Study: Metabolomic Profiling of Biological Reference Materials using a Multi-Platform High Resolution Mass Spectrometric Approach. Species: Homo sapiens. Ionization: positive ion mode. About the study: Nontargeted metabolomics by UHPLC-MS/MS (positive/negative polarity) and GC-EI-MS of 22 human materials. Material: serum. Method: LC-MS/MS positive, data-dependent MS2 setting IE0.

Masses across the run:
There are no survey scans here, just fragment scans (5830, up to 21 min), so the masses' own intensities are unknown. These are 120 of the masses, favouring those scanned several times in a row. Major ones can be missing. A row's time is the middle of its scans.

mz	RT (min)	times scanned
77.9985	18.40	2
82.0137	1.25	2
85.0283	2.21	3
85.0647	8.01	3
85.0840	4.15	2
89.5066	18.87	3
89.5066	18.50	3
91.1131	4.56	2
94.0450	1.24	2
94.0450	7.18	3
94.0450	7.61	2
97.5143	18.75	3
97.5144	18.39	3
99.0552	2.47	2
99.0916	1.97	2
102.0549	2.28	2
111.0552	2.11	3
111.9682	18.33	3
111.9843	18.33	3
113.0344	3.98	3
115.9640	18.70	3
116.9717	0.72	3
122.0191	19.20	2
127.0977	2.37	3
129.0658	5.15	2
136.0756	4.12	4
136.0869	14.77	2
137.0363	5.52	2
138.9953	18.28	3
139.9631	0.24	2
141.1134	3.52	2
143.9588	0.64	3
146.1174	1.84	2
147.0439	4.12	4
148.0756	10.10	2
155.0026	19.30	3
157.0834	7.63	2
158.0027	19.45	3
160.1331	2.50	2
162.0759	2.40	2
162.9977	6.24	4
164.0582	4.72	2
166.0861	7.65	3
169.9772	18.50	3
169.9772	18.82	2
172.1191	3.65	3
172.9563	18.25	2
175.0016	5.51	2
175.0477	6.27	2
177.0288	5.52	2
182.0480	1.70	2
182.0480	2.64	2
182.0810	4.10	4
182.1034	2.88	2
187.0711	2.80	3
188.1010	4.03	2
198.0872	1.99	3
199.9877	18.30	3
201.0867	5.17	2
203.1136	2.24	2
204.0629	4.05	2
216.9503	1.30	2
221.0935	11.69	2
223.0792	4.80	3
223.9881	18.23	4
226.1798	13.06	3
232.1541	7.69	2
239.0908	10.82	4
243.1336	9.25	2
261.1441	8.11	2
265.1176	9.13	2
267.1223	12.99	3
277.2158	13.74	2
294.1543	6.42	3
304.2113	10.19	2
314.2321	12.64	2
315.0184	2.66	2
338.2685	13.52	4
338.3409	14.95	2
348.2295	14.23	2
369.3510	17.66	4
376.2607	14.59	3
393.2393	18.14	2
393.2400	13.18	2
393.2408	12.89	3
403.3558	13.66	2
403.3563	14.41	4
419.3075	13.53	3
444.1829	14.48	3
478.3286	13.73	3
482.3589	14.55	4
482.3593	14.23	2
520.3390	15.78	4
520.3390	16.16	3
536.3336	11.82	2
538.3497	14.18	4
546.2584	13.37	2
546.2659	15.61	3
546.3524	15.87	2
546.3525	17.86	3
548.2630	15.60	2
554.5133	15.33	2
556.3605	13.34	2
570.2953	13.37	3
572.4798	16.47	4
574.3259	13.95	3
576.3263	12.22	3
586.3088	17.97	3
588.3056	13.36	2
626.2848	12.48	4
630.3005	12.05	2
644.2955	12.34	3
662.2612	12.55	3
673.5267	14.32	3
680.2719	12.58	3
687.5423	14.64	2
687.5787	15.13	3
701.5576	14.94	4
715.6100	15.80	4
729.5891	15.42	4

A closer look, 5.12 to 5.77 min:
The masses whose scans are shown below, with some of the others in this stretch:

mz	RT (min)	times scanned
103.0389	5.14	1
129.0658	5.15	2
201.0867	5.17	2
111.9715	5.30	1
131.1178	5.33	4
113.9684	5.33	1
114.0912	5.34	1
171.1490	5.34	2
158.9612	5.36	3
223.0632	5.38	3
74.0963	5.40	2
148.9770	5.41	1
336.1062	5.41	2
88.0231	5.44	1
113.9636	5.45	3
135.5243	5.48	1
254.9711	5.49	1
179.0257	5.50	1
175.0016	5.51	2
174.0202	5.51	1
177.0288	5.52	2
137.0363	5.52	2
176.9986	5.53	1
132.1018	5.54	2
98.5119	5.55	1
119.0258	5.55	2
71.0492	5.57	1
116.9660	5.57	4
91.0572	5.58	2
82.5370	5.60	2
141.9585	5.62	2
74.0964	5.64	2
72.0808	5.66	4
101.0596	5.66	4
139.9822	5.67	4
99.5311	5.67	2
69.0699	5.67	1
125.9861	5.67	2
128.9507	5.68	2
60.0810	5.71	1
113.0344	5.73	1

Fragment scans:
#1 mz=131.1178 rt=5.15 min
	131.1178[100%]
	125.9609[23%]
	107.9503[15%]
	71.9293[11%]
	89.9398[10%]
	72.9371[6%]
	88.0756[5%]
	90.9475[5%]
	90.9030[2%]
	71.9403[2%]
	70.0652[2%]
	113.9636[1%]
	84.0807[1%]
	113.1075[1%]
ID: Composition C6H15N2O+; not identified further.

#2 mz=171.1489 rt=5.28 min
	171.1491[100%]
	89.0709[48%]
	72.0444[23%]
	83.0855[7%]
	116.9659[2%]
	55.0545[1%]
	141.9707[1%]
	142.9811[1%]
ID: Ion C9H19N2O+, likely [M+H]+ of C9H18N2O; structure open.
Possible structures for C9H18N2O [M+H]+ (probability): 3-Cyclohexyl-1,1-dimethylurea, CN(C)C(=O)NC1CCCCC1: 0.28; not listed: 0.72
Peak formulas, by exact mass: 72.0444: C3H6NO+ (loss of C6H13N); 83.0855: C6H11+ (loss of C3H8N2O); 89.0709: C3H9N2O+ (loss of C6H10); 171.1491: precursor

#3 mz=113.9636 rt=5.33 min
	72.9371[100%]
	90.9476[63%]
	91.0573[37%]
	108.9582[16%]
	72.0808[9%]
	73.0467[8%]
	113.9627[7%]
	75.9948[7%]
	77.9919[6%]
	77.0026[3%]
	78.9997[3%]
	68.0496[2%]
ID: Likely iron adduct ion: FeC2H4NO+.

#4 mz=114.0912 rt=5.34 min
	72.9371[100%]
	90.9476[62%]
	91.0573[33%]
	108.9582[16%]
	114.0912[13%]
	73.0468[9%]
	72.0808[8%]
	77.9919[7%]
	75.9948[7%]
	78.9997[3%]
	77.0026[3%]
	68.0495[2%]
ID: Composition C6H12NO+; not identified further. Another ion of the same compound would help confirm this. Much of the strong signal is not assigned to this ion.

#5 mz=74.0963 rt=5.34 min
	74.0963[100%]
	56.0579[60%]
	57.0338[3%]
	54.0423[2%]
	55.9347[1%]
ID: Composition C4H12N+; not identified further.

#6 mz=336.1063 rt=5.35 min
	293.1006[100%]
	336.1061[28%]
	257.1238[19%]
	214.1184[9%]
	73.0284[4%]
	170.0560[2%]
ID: Precursor loses HNCO to 293.1006.

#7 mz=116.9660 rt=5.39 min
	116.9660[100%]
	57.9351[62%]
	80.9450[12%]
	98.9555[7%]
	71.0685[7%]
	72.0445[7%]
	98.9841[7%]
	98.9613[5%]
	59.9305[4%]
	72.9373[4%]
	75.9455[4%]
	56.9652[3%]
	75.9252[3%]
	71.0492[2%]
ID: Likely inorganic or metal-containing ion.

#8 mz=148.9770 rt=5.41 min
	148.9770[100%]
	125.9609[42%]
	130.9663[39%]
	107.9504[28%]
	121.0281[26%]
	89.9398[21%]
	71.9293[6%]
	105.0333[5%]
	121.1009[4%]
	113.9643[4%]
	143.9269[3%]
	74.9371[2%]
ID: Likely inorganic or metal-containing ion.

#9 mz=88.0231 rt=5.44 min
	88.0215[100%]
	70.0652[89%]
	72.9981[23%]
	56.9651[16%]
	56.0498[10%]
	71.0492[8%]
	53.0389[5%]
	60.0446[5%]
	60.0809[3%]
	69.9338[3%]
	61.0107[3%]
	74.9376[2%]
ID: By mass alone: 56.0498 C3H6N+.

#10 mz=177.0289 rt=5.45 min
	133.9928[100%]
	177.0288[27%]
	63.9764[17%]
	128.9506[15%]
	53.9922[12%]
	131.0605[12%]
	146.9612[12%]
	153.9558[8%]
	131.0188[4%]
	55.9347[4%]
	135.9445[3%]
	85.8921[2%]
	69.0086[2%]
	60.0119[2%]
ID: Likely inorganic or metal-containing ion.

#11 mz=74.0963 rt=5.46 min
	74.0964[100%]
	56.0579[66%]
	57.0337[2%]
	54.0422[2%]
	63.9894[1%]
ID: Composition C4H12N+; not identified further.

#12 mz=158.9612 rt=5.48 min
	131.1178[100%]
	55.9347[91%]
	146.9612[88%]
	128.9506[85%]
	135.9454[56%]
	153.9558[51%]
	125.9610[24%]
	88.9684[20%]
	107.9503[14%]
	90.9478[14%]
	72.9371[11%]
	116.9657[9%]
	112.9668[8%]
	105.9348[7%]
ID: Likely inorganic or metal-containing ion.

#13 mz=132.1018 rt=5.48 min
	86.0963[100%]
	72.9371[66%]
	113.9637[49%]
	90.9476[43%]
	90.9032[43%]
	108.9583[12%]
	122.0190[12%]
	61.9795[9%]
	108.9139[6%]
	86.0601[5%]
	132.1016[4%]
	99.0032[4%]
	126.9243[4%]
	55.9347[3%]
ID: [M+H]+ of C6H13NO2; a weak lead is Leucine, CC(C)CC(N)C(=O)O or something close to it. Much of the strong signal is not assigned to this ion.

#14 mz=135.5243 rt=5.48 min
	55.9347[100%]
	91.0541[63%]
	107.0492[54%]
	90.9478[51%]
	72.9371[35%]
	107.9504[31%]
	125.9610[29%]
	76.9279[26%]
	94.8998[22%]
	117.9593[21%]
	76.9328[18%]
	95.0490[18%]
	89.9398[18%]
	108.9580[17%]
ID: Likely inorganic or metal-containing ion.

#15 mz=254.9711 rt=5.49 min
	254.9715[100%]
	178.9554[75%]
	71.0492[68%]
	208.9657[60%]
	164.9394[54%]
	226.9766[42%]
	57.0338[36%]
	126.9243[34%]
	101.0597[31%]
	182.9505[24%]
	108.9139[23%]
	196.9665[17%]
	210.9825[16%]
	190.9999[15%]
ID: Likely iron adduct ion: FeC6H12O5Cl+.

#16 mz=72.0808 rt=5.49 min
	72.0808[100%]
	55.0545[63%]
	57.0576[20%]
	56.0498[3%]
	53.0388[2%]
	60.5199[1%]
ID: Composition C4H10N+; not identified further.
Peak formulas, by exact mass: 55.0545: C4H7+ (loss of NH3); 56.0498: C3H6N+ (loss of CH4); 72.0808: precursor

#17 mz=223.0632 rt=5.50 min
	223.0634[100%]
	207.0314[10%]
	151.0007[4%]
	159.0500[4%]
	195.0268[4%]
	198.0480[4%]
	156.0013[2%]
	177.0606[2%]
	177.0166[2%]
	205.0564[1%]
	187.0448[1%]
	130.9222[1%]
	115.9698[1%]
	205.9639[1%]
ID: Likely metal adduct ion.

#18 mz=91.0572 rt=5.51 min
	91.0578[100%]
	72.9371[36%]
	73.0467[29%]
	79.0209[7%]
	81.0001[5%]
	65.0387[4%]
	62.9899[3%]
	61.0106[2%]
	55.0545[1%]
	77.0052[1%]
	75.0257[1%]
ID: Precursor loses H2O to 73.0467.

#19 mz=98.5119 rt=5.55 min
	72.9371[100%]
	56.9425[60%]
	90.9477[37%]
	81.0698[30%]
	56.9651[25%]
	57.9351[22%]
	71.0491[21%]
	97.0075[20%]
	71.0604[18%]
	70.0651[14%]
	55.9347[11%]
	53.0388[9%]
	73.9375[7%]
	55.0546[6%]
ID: No confident match or formula.

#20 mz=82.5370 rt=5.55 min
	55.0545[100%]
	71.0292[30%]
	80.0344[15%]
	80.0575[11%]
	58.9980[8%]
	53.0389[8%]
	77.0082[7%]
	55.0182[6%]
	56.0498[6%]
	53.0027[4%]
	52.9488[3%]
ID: Not annotated.

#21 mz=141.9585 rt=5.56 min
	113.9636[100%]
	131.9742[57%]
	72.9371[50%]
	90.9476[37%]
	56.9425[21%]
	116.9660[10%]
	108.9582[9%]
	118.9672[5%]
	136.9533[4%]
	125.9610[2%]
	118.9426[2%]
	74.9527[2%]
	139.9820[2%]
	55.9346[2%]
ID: Likely inorganic or metal-containing ion.

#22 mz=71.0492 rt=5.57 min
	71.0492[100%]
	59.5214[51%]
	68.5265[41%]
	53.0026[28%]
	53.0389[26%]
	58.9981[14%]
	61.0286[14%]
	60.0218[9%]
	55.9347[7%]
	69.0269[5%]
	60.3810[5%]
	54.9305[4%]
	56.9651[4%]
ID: Ion formula probably C4H7O+.

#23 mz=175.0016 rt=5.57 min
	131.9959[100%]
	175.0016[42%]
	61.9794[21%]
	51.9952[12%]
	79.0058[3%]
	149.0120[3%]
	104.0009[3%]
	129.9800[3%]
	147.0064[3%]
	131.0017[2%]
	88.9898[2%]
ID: [M+K]+ of C5H4N4O; best candidate, uncertain: Hypoxanthine, Oc1ncnc2nc[nH]c12. Another ion of the same compound would help confirm this.
Peak formulas, by exact mass: 51.9952: C3O+•; 131.9959: C4H3KN3+ (loss of HNCO); 175.0016: precursor

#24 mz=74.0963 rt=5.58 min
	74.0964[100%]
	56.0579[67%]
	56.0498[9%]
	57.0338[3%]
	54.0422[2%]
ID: Composition C4H12N+; not identified further.

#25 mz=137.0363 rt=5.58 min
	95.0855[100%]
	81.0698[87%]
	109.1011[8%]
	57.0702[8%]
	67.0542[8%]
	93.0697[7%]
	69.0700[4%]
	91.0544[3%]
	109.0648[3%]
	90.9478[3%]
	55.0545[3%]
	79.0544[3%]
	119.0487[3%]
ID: By mass alone: 57.0702 C4H9+.

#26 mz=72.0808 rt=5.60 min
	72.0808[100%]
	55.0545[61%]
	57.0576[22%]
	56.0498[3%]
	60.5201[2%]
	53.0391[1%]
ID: Ion C4H10N+, likely [M+H]+ of C4H9N; structure open.
Possible structures (probability): Pyrrolidine, C1CCNC1 as [M+H]+: 0.38; 1-amino-2-methylpropan-2-ol, CC(C)(O)CN as [M+H-H2O]+: 0.05; not listed: 0.57
Peak formulas, by exact mass: 55.0545: C4H7+ (loss of NH3); 56.0498: C3H6N+ (loss of CH4); 72.0808: precursor

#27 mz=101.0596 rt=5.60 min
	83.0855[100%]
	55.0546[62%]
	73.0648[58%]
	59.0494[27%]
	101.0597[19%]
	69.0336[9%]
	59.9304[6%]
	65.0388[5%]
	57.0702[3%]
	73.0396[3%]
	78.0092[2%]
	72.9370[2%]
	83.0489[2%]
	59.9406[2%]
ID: Ion C5H9O2+, likely [M+H]+ of C5H8O2; structure open.
Possible structures for C5H8O2 [M+H]+ (probability): Methyl methacrylate, C=C(C)C(=O)OC: 0.26; Tiglic acid, CC=C(C)C(=O)O: 0.05; not listed: 0.69
Peak formulas, by exact mass: 55.0546: C4H7+ (loss of CH2O2); 59.0494: C3H7O+ (loss of C2H2O); 65.0388: C5H5+ (loss of 2 H2O); 69.0336: C4H5O+ (loss of CH4O); 73.0648: C4H9O+ (loss of CO); 101.0597: precursor

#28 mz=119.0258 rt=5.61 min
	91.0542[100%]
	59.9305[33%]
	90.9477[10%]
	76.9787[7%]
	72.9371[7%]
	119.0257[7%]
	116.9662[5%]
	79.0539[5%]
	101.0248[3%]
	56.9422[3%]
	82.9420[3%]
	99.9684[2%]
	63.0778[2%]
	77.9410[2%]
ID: Ion formula probably C6H8K+. Another ion of the same compound would help confirm this. Much of the strong signal is not assigned to this ion.

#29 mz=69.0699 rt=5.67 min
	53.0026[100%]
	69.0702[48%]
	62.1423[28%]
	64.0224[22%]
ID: Ion formula probably C5H9+. A better scan would help confirm this.

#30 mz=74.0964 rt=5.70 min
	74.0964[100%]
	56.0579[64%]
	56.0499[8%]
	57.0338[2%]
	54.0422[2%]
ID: Composition C4H12N+; not identified further.

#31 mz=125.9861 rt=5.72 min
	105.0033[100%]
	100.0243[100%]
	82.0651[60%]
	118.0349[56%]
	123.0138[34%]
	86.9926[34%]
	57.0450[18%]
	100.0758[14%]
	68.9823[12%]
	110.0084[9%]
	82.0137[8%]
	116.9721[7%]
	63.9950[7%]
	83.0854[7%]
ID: Likely magnesium adduct ion: MgC3H4NOS+.

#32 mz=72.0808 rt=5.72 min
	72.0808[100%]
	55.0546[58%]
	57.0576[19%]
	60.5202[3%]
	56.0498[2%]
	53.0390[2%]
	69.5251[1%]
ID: Composition C4H10N+; not identified further.
Peak formulas, by exact mass: 55.0546: C4H7+ (loss of NH3); 72.0808: precursor

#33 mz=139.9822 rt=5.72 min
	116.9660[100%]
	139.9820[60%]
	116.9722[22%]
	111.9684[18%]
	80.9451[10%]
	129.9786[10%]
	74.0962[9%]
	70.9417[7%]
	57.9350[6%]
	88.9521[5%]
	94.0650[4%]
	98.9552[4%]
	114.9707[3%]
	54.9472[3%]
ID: Likely inorganic or metal-containing ion.

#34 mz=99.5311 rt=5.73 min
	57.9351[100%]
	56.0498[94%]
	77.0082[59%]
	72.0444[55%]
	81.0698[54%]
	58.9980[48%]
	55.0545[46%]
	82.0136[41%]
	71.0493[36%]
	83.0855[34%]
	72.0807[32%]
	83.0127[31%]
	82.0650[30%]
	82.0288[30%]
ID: No confident match or formula.

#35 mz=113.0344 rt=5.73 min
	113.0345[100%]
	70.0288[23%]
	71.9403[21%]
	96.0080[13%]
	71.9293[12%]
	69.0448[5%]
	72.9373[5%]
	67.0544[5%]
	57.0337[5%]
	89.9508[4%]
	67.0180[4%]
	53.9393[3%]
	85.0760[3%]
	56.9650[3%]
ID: Ion C4H5N2O2+, likely [M+H]+ of C4H4N2O2; structure open.

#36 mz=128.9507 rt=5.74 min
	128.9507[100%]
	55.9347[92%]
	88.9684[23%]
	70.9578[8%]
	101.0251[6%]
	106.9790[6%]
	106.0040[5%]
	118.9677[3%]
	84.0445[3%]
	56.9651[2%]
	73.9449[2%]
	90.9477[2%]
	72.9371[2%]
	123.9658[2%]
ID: Likely inorganic or metal-containing ion.

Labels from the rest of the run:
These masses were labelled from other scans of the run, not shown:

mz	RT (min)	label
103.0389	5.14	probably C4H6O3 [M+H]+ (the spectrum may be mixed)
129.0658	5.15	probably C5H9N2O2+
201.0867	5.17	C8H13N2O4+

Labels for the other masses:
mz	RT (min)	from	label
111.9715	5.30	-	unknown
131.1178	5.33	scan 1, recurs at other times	probably C6H15N2O+ (perhaps background, or a peak's tail)
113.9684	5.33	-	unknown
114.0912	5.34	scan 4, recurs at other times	probably C6H12NO+ (the spectrum may be mixed) (perhaps background, or a peak's tail)
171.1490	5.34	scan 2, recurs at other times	probably C9H18N2O [M+H]+ (perhaps background, or a peak's tail)
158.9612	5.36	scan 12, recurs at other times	probably an inorganic or metal-containing ion (perhaps background, or a peak's tail)
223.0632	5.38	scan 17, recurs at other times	probably a metal adduct ion (perhaps background, or a peak's tail)
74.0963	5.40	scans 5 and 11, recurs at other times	probably C4H12N+ (perhaps background, or a peak's tail)
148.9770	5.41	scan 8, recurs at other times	probably an inorganic or metal-containing ion (perhaps background, or a peak's tail)
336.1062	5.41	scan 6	unknown
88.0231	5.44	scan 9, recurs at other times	unknown (perhaps background, or a peak's tail)
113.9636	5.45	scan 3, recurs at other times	probably an iron adduct ion (perhaps background, or a peak's tail)
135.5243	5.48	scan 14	probably an inorganic or metal-containing ion
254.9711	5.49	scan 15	probably an iron adduct ion
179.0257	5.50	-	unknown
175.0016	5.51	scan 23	tentatively Hypoxanthine, C5H4N4O [M+K]+
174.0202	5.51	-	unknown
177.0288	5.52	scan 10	probably an inorganic or metal-containing ion
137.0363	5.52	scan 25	unknown
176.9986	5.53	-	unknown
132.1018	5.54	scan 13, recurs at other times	tentatively Leucine or an isomer, C6H13NO2 [M+H]+ (the spectrum may be mixed) (perhaps background, or a peak's tail)
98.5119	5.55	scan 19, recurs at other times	unknown (perhaps background, or a peak's tail)
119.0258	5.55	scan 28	tentatively C6H8K+ (the spectrum may be mixed)
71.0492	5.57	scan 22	tentatively C4H7O+
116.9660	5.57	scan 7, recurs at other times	probably an inorganic or metal-containing ion (perhaps background, or a peak's tail)
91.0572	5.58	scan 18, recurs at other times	unknown (perhaps background, or a peak's tail)
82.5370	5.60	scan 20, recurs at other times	unknown (perhaps background, or a peak's tail)
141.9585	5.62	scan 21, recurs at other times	probably an inorganic or metal-containing ion (perhaps background, or a peak's tail)
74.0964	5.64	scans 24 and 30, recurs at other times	probably C4H12N+ (perhaps background, or a peak's tail)
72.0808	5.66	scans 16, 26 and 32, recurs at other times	probably C4H9N [M+H]+ (perhaps background, or a peak's tail)
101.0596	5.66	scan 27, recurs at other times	probably C5H8O2 [M+H]+ (perhaps background, or a peak's tail)
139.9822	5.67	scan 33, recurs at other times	probably an inorganic or metal-containing ion (perhaps background, or a peak's tail)
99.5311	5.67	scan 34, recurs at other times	unknown (perhaps background, or a peak's tail)
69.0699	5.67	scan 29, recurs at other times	tentatively C5H9+ (perhaps background, or a peak's tail)
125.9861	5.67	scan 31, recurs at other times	probably a magnesium adduct ion (perhaps background, or a peak's tail)
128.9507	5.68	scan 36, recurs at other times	probably an inorganic or metal-containing ion (perhaps background, or a peak's tail)
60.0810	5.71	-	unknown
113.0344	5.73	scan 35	probably C4H4N2O2 [M+H]+